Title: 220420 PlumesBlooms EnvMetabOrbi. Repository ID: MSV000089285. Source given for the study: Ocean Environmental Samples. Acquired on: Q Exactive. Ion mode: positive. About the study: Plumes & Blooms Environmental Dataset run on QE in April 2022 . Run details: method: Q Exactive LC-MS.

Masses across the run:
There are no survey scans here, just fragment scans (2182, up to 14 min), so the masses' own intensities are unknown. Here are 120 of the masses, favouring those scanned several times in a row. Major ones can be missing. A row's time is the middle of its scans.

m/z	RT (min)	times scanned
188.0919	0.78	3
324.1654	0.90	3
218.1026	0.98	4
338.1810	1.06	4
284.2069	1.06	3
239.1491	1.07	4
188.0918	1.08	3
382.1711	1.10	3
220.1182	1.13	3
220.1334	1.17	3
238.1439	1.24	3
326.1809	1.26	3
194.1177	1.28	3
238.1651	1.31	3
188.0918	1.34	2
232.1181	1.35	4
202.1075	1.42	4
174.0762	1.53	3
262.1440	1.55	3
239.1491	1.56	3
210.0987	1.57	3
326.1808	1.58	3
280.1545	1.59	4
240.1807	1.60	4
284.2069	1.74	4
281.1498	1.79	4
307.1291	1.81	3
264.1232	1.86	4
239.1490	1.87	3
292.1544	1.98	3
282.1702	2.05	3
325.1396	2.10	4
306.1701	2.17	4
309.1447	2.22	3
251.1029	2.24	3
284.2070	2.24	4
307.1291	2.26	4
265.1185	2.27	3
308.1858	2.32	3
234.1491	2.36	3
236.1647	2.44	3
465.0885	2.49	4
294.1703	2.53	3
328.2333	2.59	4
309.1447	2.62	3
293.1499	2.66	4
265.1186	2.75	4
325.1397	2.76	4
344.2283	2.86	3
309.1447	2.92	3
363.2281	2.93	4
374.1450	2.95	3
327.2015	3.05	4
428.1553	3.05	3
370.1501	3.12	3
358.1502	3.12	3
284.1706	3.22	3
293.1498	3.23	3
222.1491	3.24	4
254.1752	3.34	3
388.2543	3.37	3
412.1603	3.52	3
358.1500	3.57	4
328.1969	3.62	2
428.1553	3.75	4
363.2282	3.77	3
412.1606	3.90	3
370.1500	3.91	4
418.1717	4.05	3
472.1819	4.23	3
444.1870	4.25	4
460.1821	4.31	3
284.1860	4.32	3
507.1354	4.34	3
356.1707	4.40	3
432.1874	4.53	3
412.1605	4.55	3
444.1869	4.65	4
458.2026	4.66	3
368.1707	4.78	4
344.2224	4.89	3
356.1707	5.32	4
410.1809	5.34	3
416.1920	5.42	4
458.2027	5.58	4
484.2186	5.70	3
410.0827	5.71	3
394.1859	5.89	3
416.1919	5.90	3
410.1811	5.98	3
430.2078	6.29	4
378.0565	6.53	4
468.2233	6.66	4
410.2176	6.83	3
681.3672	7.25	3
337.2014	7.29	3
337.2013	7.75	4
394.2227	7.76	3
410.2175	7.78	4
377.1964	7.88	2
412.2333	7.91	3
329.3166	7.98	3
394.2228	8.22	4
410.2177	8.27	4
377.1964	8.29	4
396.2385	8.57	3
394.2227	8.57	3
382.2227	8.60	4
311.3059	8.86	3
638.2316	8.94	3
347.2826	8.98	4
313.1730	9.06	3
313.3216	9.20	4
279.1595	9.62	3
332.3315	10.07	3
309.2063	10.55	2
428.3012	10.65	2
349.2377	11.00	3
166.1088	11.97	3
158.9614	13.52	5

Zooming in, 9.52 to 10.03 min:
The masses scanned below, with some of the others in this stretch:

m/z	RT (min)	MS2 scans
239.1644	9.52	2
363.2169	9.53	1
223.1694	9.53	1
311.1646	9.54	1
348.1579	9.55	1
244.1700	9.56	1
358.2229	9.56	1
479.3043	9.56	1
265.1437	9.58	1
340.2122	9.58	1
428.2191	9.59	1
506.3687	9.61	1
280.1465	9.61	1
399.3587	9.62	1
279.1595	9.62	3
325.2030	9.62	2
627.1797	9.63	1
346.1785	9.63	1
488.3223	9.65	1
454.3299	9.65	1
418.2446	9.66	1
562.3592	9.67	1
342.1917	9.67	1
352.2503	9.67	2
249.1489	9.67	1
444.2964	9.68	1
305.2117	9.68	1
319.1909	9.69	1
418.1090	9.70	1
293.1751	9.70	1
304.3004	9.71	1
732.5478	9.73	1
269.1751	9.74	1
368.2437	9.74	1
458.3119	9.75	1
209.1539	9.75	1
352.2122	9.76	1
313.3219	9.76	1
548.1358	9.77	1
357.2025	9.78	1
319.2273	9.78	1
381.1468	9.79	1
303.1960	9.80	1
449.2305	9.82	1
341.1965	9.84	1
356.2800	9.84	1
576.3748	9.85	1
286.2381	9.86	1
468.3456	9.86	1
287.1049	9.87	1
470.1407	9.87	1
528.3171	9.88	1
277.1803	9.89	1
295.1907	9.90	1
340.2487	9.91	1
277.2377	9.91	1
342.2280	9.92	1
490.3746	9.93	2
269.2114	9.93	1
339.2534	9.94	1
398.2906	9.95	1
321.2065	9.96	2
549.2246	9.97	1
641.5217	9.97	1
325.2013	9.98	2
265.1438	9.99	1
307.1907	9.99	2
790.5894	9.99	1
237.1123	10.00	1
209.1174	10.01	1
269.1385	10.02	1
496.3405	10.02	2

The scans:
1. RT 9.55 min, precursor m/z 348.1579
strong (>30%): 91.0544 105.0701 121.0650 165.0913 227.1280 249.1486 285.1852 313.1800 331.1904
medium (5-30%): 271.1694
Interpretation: Small ions: 165.0913 C10H13O2+, 121.0650 C8H9O+, 105.0701 C8H9+, 91.0544 C7H7+. Often a marker: 91.0544 (benzyl or tropylium); isomers are possible. Formula: undetermined. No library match.

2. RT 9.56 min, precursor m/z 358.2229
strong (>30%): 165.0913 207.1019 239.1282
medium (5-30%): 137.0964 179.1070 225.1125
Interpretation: Likely formula C18H28O6 ([M+NH4]+, ion C18H32NO6+). Confidence 0.95.
Peaks:
- 239.1282 C13H19O4+ loss of C5H13NO2
- 225.1125 C12H17O4+ loss of C6H15NO2
- 179.1070 C11H15O2+ loss of C7H17NO4
- 165.0913 C10H13O2+ loss of C8H19NO4
- 137.0964 C9H13O+

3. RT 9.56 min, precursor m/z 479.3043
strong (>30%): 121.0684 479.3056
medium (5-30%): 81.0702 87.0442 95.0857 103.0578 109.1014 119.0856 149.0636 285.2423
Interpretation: Candidate ion formulas, none certain: C24H47O7S+ 0.82. Top candidate: [M+H]+ of C24H46O7S. If C24H47O7S+: fragment formulas: 285.2423 C17H33O3+, 149.0636 C6H13O2S+, 121.0684 C5H13OS+, 119.0856 C9H11+, 109.1014 C8H13+, 103.0578 C5H11S+, 95.0857 C7H11+, 87.0442 C4H7O2+, 81.0702 C6H9+. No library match.

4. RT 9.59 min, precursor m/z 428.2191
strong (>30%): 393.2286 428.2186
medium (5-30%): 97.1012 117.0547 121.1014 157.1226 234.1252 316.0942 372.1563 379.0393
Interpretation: Mass differences fit C4H8 to 372.1563. Small ions: 157.1226 C9H17O2+, 121.1014 C9H13+, 117.0547 C5H9O3+, 97.1012 C7H13+. Formula: undetermined. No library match.

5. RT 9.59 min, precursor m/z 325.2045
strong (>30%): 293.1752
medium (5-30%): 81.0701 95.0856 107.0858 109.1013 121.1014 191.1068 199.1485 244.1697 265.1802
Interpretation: Small ions: 121.1014 C9H13+, 109.1013 C8H13+, 107.0858 C8H11+, 95.0856 C7H11+, 81.0701 C6H9+. Formula: undetermined. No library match.

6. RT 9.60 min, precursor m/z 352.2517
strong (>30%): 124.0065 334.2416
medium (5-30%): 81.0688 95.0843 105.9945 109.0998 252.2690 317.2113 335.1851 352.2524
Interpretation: Mass differences fit H2O to 334.2416. Candidate ion formulas, none certain: C17H38NO4S+ 0.49. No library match.

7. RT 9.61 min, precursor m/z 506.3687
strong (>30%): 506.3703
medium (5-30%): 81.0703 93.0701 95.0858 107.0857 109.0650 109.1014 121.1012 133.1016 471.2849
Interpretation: Ion formula probably C26H52NO8+. This ion alone may not settle the call. Confidence 0.71.
Peaks:
- 506.3703 C26H52NO8+ (precursor)
- 133.1016 C10H13+
- 121.1012 C9H13+
- 109.1014 C8H13+
- 109.0650 C7H9O+
- 107.0857 C8H11+
- 95.0858 C7H11+
- 93.0701 C7H9+
- 81.0703 C6H9+

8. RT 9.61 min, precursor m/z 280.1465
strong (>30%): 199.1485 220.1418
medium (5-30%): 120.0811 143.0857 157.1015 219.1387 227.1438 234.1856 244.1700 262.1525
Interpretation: Mass differences fit HCl to 244.1700. Small ions: 157.1015 C12H13+, 143.0857 C11H11+, 120.0811 C8H10N+. Formula: undetermined. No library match.

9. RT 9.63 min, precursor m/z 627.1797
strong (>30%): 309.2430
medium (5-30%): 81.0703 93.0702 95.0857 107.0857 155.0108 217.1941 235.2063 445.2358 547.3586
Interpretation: Small ions: 107.0857 C8H11+, 95.0857 C7H11+, 93.0702 C7H9+, 81.0703 C6H9+. Formula: undetermined. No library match.

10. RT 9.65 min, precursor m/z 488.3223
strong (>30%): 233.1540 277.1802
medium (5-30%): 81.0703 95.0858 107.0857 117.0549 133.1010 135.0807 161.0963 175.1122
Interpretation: Ion formula probably C25H46NO8+. Confidence 0.56.
Peaks:
- 233.1540 C15H21O2+
- 175.1122 C12H15O+
- 161.0963 C11H13O+
- 135.0807 C9H11O+
- 133.1010 C10H13+
- 117.0549 C5H9O3+
- 107.0857 C8H11+
- 95.0858 C7H11+
- 81.0703 C6H9+

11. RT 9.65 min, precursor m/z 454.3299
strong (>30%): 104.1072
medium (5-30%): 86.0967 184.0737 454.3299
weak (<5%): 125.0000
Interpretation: Probably LPC O-14:0, C22H48NO6P, as [M+H]+. Confidence 0.79.
Peaks:
- 454.3299 C22H49NO6P+ (precursor)
- 184.0737 C5H15NO4P+
- 125.0000 C2H6O4P+
- 104.1072 C5H14NO+
- 86.0967 C5H12N+

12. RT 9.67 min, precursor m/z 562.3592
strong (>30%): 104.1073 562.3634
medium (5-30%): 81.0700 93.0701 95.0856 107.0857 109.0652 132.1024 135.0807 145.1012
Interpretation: Candidate ion formulas, none certain: C28H52NO10+ 0.80. If C28H52NO10+: peaks explained: 145.1012 C11H13+, 135.0807 C9H11O+, 109.0652 C7H9O+, 107.0857 C8H11+, 95.0856 C7H11+, 93.0701 C7H9+, 81.0700 C6H9+. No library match.

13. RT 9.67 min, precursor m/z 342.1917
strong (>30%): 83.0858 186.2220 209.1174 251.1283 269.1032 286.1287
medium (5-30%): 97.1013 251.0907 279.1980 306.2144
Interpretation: Ion formula probably C17H28NO6+. Confidence 0.84.
Peaks:
- 286.1287 C13H20NO6+ loss of C4H8
- 269.1032 C13H17O6+ loss of C4H11N
- 251.1283 C14H19O4+ loss of C3H9NO2
- 209.1174 C12H17O3+ loss of C5H11NO3
- 97.1013 C7H13+
- 83.0858 C6H11+

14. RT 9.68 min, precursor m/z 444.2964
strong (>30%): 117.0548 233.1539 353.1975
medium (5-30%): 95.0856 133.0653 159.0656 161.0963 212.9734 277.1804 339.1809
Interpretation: Ion formula probably C23H42NO7+. Confidence 0.53.
Peaks:
- 233.1539 C15H21O2+
- 161.0963 C11H13O+
- 159.0656 C7H11O4+
- 133.0653 C9H9O+
- 117.0548 C5H9O3+
- 95.0856 C7H11+

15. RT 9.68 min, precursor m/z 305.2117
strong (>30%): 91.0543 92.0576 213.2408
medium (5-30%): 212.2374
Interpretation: Likely formula C19H28O3 ([M+H]+, ion C19H29O3+).

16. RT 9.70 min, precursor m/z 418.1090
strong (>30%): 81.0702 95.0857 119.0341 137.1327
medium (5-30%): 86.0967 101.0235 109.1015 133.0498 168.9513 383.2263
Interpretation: Small ions: 137.1327 C10H17+, 133.0498 C5H9O4+, 119.0341 C4H7O4+, 109.1015 C8H13+, 101.0235 C4H5O3+, 95.0857 C7H11+, 86.0967 C5H12N+, 81.0702 C6H9+. Candidate ion formulas, none certain: C11H26NNaO12P+ 0.15; C15H20N3O11+ 0.13. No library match.

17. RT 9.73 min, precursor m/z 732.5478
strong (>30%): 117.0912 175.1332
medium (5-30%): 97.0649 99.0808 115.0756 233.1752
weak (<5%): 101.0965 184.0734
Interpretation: Tentatively PPG (12), CC(O)COC(C)COC(C)COC(C)COC(C)COC(C)COC(C)COC(C)COC(C)COC(C)COC(C)COC(C)CO (C36H74O13, [M+NH4]+). Confidence 0.67. Class: Organooxygen compounds.
Ranked candidates for C36H74O13 [M+NH4]+:
- PPG (12), CC(O)COC(C)COC(C)COC(C)COC(C)COC(C)COC(C)COC(C)COC(C)COC(C)COC(C)COC(C)CO: 0.67
- OCCCOCCCOCCCOCCCOCCCOCCCOCCCOCCCOCCCOCCCOCCCOCCCO: 0.05
- other: 0.28
Peaks:
- 233.1752 C12H25O4+
- 175.1332 C9H19O3+
- 117.0912 C6H13O2+
- 115.0756 C6H11O2+
- 101.0965 C6H13O+
- 99.0808 C6H11O+
- 97.0649 C6H9O+

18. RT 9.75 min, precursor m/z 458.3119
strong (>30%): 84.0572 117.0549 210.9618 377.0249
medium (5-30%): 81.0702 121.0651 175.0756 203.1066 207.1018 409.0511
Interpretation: Likely formula C24H40O7 ([M+NH4]+, ion C24H44NO7+). This scan alone may not settle the call. Confidence 0.92.
Peaks:
- 207.1018 C12H15O3+
- 203.1066 C13H15O2+
- 175.0756 C11H11O2+
- 121.0651 C8H9O+
- 117.0549 C5H9O3+
- 81.0702 C6H9+

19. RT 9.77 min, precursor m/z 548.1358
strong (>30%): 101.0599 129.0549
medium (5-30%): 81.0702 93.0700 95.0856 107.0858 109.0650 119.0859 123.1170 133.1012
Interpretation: Small ions: 133.1012 C10H13+, 129.0549 C6H9O3+, 123.1170 C9H15+, 119.0859 C9H11+, 109.0650 C7H9O+, 107.0858 C8H11+, 101.0599 C5H9O2+, 95.0856 C7H11+, 93.0700 C7H9+, 81.0702 C6H9+. Candidate ion formulas, none certain: C32H22NO8+ 0.19. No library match.

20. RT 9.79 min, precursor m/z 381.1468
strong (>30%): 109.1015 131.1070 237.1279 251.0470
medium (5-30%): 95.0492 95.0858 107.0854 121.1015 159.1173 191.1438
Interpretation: Small ions: 159.1173 C12H15+, 131.1070 C7H15O2+, 121.1015 C9H13+, 109.1015 C8H13+, 107.0854 C8H11+, 95.0858 C7H11+, 95.0492 C6H7O+. Candidate ion formulas, none certain: C19H26O6P+ 0.25. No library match.

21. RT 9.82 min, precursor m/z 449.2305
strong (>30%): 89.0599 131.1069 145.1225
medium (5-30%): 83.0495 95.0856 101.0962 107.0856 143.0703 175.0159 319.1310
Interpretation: Likely formula C21H37O8P ([M+H]+, ion C21H38O8P+). Confidence 0.86.
Ranked candidates for C21H37O8P [M+H]+:
- CCCCOCCOCCOP(=O)(OCCOCCOCCC)Oc1ccccc1 (in silico): 0.21
- other: 0.79
Peaks:
- 319.1310 C14H24O6P+ loss of C7H14O2
- 175.0159 C6H8O4P+
- 145.1225 C8H17O2+
- 143.0703 C7H11O3+
- 131.1069 C7H15O2+
- 107.0856 C8H11+
- 101.0962 C6H13O+
- 95.0856 C7H11+
- 89.0599 C4H9O2+
- 83.0495 C5H7O+

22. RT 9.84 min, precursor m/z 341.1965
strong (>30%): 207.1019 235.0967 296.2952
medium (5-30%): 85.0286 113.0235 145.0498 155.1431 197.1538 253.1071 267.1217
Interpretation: Composition C18H29O6+; not identified further. This scan alone may not settle the call.

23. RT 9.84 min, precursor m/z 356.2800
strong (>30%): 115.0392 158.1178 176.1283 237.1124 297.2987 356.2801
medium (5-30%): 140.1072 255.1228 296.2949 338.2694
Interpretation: Ion formula probably C20H38NO4+. Confidence 0.84.
Peaks:
- 356.2801 C20H38NO4+ (precursor)
- 338.2694 C20H36NO3+ loss of H2O
- 176.1283 C8H18NO3+ loss of C12H20O
- 158.1178 C8H16NO2+ loss of C12H22O2
- 115.0392 C5H7O3+

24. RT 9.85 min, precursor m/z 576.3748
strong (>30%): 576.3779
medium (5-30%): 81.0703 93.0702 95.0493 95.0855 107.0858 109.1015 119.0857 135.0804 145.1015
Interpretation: Ion formula probably C29H54NO10+. Confidence 0.54.
Peaks:
- 576.3779 C29H54NO10+ (precursor)
- 145.1015 C11H13+
- 135.0804 C9H11O+
- 119.0857 C9H11+
- 109.1015 C8H13+
- 107.0858 C8H11+
- 95.0855 C7H11+
- 95.0493 C6H7O+
- 93.0702 C7H9+
- 81.0703 C6H9+

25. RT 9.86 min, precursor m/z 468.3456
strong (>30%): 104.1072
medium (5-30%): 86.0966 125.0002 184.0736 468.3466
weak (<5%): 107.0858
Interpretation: Probably LPC O-15:0, C23H50NO6P, as [M+H]+. Confidence 0.72.
Peaks:
- 468.3466 C23H51NO6P+ (precursor)
- 184.0736 C5H15NO4P+
- 125.0002 C2H6O4P+
- 107.0858 C8H11+
- 104.1072 C5H14NO+
- 86.0966 C5H12N+

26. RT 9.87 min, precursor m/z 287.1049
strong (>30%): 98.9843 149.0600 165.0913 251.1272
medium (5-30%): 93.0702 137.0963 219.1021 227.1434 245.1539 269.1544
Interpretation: Mass differences fit HCl to 251.1272. Small ions: 165.0913 C10H13O2+, 137.0963 C9H13O+, 93.0702 C7H9+. Candidate ion formulas, none certain: C13H20O5P+ 0.21. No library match.

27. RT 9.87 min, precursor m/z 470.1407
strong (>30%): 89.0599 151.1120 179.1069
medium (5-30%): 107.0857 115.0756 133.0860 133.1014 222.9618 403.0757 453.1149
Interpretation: Mass differences fit NH3 to 453.1149. Candidate ion formulas, none certain: C19H24N3O11+ 0.89. Top candidate: [M+H]+ of C19H23N3O11. If C19H24N3O11+: fragment formulas: 453.1149 C19H21N2O11+, 179.1069 C11H15O2+, 151.1120 C10H15O+, 133.1014 C10H13+, 133.0860 C6H13O3+, 115.0756 C6H11O2+, 107.0857 C8H11+, 89.0599 C4H9O2+. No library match.

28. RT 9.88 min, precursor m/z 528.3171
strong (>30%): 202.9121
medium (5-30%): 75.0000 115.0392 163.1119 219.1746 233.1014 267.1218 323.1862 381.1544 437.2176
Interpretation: Likely formula C27H42O9 ([M+NH4]+, ion C27H46NO9+). Some main peaks are unassigned, so the spectrum may be mixed.

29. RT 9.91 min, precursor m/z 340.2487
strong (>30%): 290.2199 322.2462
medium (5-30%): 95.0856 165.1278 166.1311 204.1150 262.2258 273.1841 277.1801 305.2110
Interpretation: Ion formula probably C19H34NO4+.

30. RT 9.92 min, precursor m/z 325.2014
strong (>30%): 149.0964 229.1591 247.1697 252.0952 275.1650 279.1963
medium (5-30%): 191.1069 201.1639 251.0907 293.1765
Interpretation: Likely formula C18H28O5 ([M+H]+, ion C18H29O5+). Confidence 0.88.
Peaks:
- 279.1963 C17H27O3+ loss of CH2O2
- 275.1650 C17H23O3+
- 247.1697 C16H23O2+ loss of C2H6O3
- 229.1591 C16H21O+
- 201.1639 C15H21+ loss of C3H8O5
- 191.1069 C12H15O2+ loss of C6H14O3
- 149.0964 C10H13O+ loss of C8H16O4

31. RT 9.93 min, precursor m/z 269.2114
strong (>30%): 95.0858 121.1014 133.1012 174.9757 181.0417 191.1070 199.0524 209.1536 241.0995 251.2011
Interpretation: Likely formula C16H28O3 ([M+H]+, ion C16H29O3+). Confidence 0.82.
Peaks:
- 251.2011 C16H27O2+ loss of H2O
- 209.1536 C13H21O2+ loss of C3H8O
- 133.1012 C10H13+
- 121.1014 C9H13+ loss of C7H16O3
- 95.0858 C7H11+ loss of C9H18O3

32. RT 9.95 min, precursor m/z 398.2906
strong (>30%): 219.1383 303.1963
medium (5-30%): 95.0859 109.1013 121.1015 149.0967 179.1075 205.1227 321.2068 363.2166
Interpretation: Composition C22H40NO5+; not identified further. This scan alone may not settle the call. Some main peaks are unassigned, so the spectrum may be mixed.

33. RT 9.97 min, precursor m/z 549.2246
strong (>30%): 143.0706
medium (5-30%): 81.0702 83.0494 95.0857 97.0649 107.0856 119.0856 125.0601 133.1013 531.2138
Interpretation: Mass differences fit H2O to 531.2138. Candidate ion formulas, none certain: C28H38O9P+ 0.59; C30H33N2O8+ 0.21. If C28H38O9P+: fragment formulas: 531.2138 C28H36O8P+, 143.0706 C7H11O3+, 133.1013 C10H13+, 125.0601 C7H9O2+, 119.0856 C9H11+, 107.0856 C8H11+, 97.0649 C6H9O+, 95.0857 C7H11+, 83.0494 C5H7O+, 81.0702 C6H9+. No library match.

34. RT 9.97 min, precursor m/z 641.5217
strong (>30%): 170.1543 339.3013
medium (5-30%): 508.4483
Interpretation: Small ions: 170.1543 C10H20NO+. Candidate ion formulas, none certain: C35H69N4O6+ 0.23. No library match.

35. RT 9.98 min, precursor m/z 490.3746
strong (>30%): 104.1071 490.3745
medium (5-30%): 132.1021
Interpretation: Likely LDGCC 16:0, CCCCCCCCCCCCCCCC(=O)OCC(O)COC(OCC[N+](C)(C)C)C(=O)[O-] or a close isomer (C26H51NO7, [M+H]+). Confidence 0.84.
Peaks:
- 490.3745 C26H52NO7+ (precursor)
- 132.1021 C6H14NO2+
- 104.1071 C5H14NO+

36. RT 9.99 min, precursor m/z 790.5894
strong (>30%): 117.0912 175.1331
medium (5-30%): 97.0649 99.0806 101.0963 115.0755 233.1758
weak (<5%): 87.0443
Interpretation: Likely CC(O)COC(C)COC(C)COC(C)COC(C)COC(C)COC(C)COC(C)COC(C)COC(C)COC(C)COC(C)COC(C)CO (C39H80O14, [M+NH4]+). Confidence 0.74.
Ranked candidates for C39H80O14 [M+NH4]+:
- CC(O)COC(C)COC(C)COC(C)COC(C)COC(C)COC(C)COC(C)COC(C)COC(C)COC(C)COC(C)COC(C)CO: 0.74
- other: 0.26
Peaks:
- 233.1758 C12H25O4+
- 175.1331 C9H19O3+
- 117.0912 C6H13O2+
- 115.0755 C6H11O2+
- 101.0963 C6H13O+
- 99.0806 C6H11O+
- 97.0649 C6H9O+
- 87.0443 C4H7O2+

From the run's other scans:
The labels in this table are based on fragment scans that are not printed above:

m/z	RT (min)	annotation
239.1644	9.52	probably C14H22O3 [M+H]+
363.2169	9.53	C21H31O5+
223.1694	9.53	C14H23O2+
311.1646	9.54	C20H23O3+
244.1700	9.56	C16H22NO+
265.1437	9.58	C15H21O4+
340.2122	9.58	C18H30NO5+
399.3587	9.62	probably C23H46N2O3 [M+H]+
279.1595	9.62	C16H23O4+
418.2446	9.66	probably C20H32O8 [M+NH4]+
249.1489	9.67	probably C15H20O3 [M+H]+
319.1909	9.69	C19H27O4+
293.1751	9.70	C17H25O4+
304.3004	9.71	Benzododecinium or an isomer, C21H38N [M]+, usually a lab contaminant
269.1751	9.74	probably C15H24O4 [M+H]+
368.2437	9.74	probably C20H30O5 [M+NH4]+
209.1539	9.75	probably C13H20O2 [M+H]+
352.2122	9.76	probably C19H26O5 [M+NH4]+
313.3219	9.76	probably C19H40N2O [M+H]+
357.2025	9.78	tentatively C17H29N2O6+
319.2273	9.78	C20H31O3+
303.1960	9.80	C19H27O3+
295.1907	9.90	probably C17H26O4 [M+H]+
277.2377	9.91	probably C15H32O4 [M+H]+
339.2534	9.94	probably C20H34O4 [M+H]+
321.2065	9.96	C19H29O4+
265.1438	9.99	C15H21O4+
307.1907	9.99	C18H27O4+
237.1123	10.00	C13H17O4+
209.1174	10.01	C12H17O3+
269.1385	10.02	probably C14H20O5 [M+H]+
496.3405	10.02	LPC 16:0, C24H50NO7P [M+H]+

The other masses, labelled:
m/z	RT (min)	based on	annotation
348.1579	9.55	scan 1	no label
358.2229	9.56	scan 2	probably C18H28O6 [M+NH4]+
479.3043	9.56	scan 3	no label
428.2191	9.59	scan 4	no label
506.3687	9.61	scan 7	tentatively C26H52NO8+
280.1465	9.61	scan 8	no label
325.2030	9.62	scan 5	no label
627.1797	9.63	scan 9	no label
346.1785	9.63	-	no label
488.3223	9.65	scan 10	tentatively C25H46NO8+
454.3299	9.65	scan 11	likely LPC O-14:0, C22H48NO6P [M+H]+
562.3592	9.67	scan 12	no label
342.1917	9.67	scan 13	tentatively C17H28NO6+
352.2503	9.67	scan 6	no label
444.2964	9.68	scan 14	tentatively C23H42NO7+
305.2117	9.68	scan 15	probably C19H28O3 [M+H]+
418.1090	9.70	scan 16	no label
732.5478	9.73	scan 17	tentatively PPG (12), C36H74O13 [M+NH4]+, usually a lab contaminant
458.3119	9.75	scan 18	probably C24H40O7 [M+NH4]+
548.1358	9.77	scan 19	no label
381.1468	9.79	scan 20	no label
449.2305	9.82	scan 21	probably C21H37O8P [M+H]+
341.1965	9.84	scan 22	probably C18H29O6+
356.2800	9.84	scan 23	tentatively C20H38NO4+
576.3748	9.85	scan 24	tentatively C29H54NO10+
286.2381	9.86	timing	probably [M+NH4]+ of the molecule that gives 269.2114 (C16H28O3)
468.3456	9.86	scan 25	likely LPC O-15:0, C23H50NO6P [M+H]+
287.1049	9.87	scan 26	no label
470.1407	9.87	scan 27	no label
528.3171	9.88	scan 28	probably C27H42O9 [M+NH4]+ (the spectrum may be mixed)
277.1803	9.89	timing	probably [M+H-H2O]+ of the molecule that gives 295.1907 (C17H26O4)
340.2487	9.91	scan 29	tentatively C19H34NO4+
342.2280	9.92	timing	probably [M+NH4]+ of the molecule that gives 325.2013 (C18H28O5)
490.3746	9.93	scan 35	likely LDGCC 16:0 or an isomer, C26H51NO7 [M+H]+
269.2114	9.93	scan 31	probably C16H28O3 [M+H]+
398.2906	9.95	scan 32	probably C22H40NO5+ (the spectrum may be mixed)
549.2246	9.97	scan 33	no label
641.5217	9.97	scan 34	no label
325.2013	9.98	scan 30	probably C18H28O5 [M+H]+
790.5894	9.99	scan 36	likely CC(O)COC(C)COC(C)COC(C)COC(C)COC(C)COC(C)COC(C)COC(C)COC(C)COC(C)COC(C)COC(C)CO, C39H80O14 [M+NH4]+, usually a lab contaminant

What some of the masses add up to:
- At 9.90 min, 2 masses probably come from one molecule, C17H26O4: 295.1907 [M+H]+ and 277.1803 [M+H-H2O]+.
- At 9.93 min, 2 masses probably come from one molecule, C16H28O3: 269.2114 [M+H]+ and 286.2381 [M+NH4]+.
- At 9.98 min, 2 masses probably come from one molecule, C18H28O5: 325.2013 [M+H]+ and 342.2280 [M+NH4]+.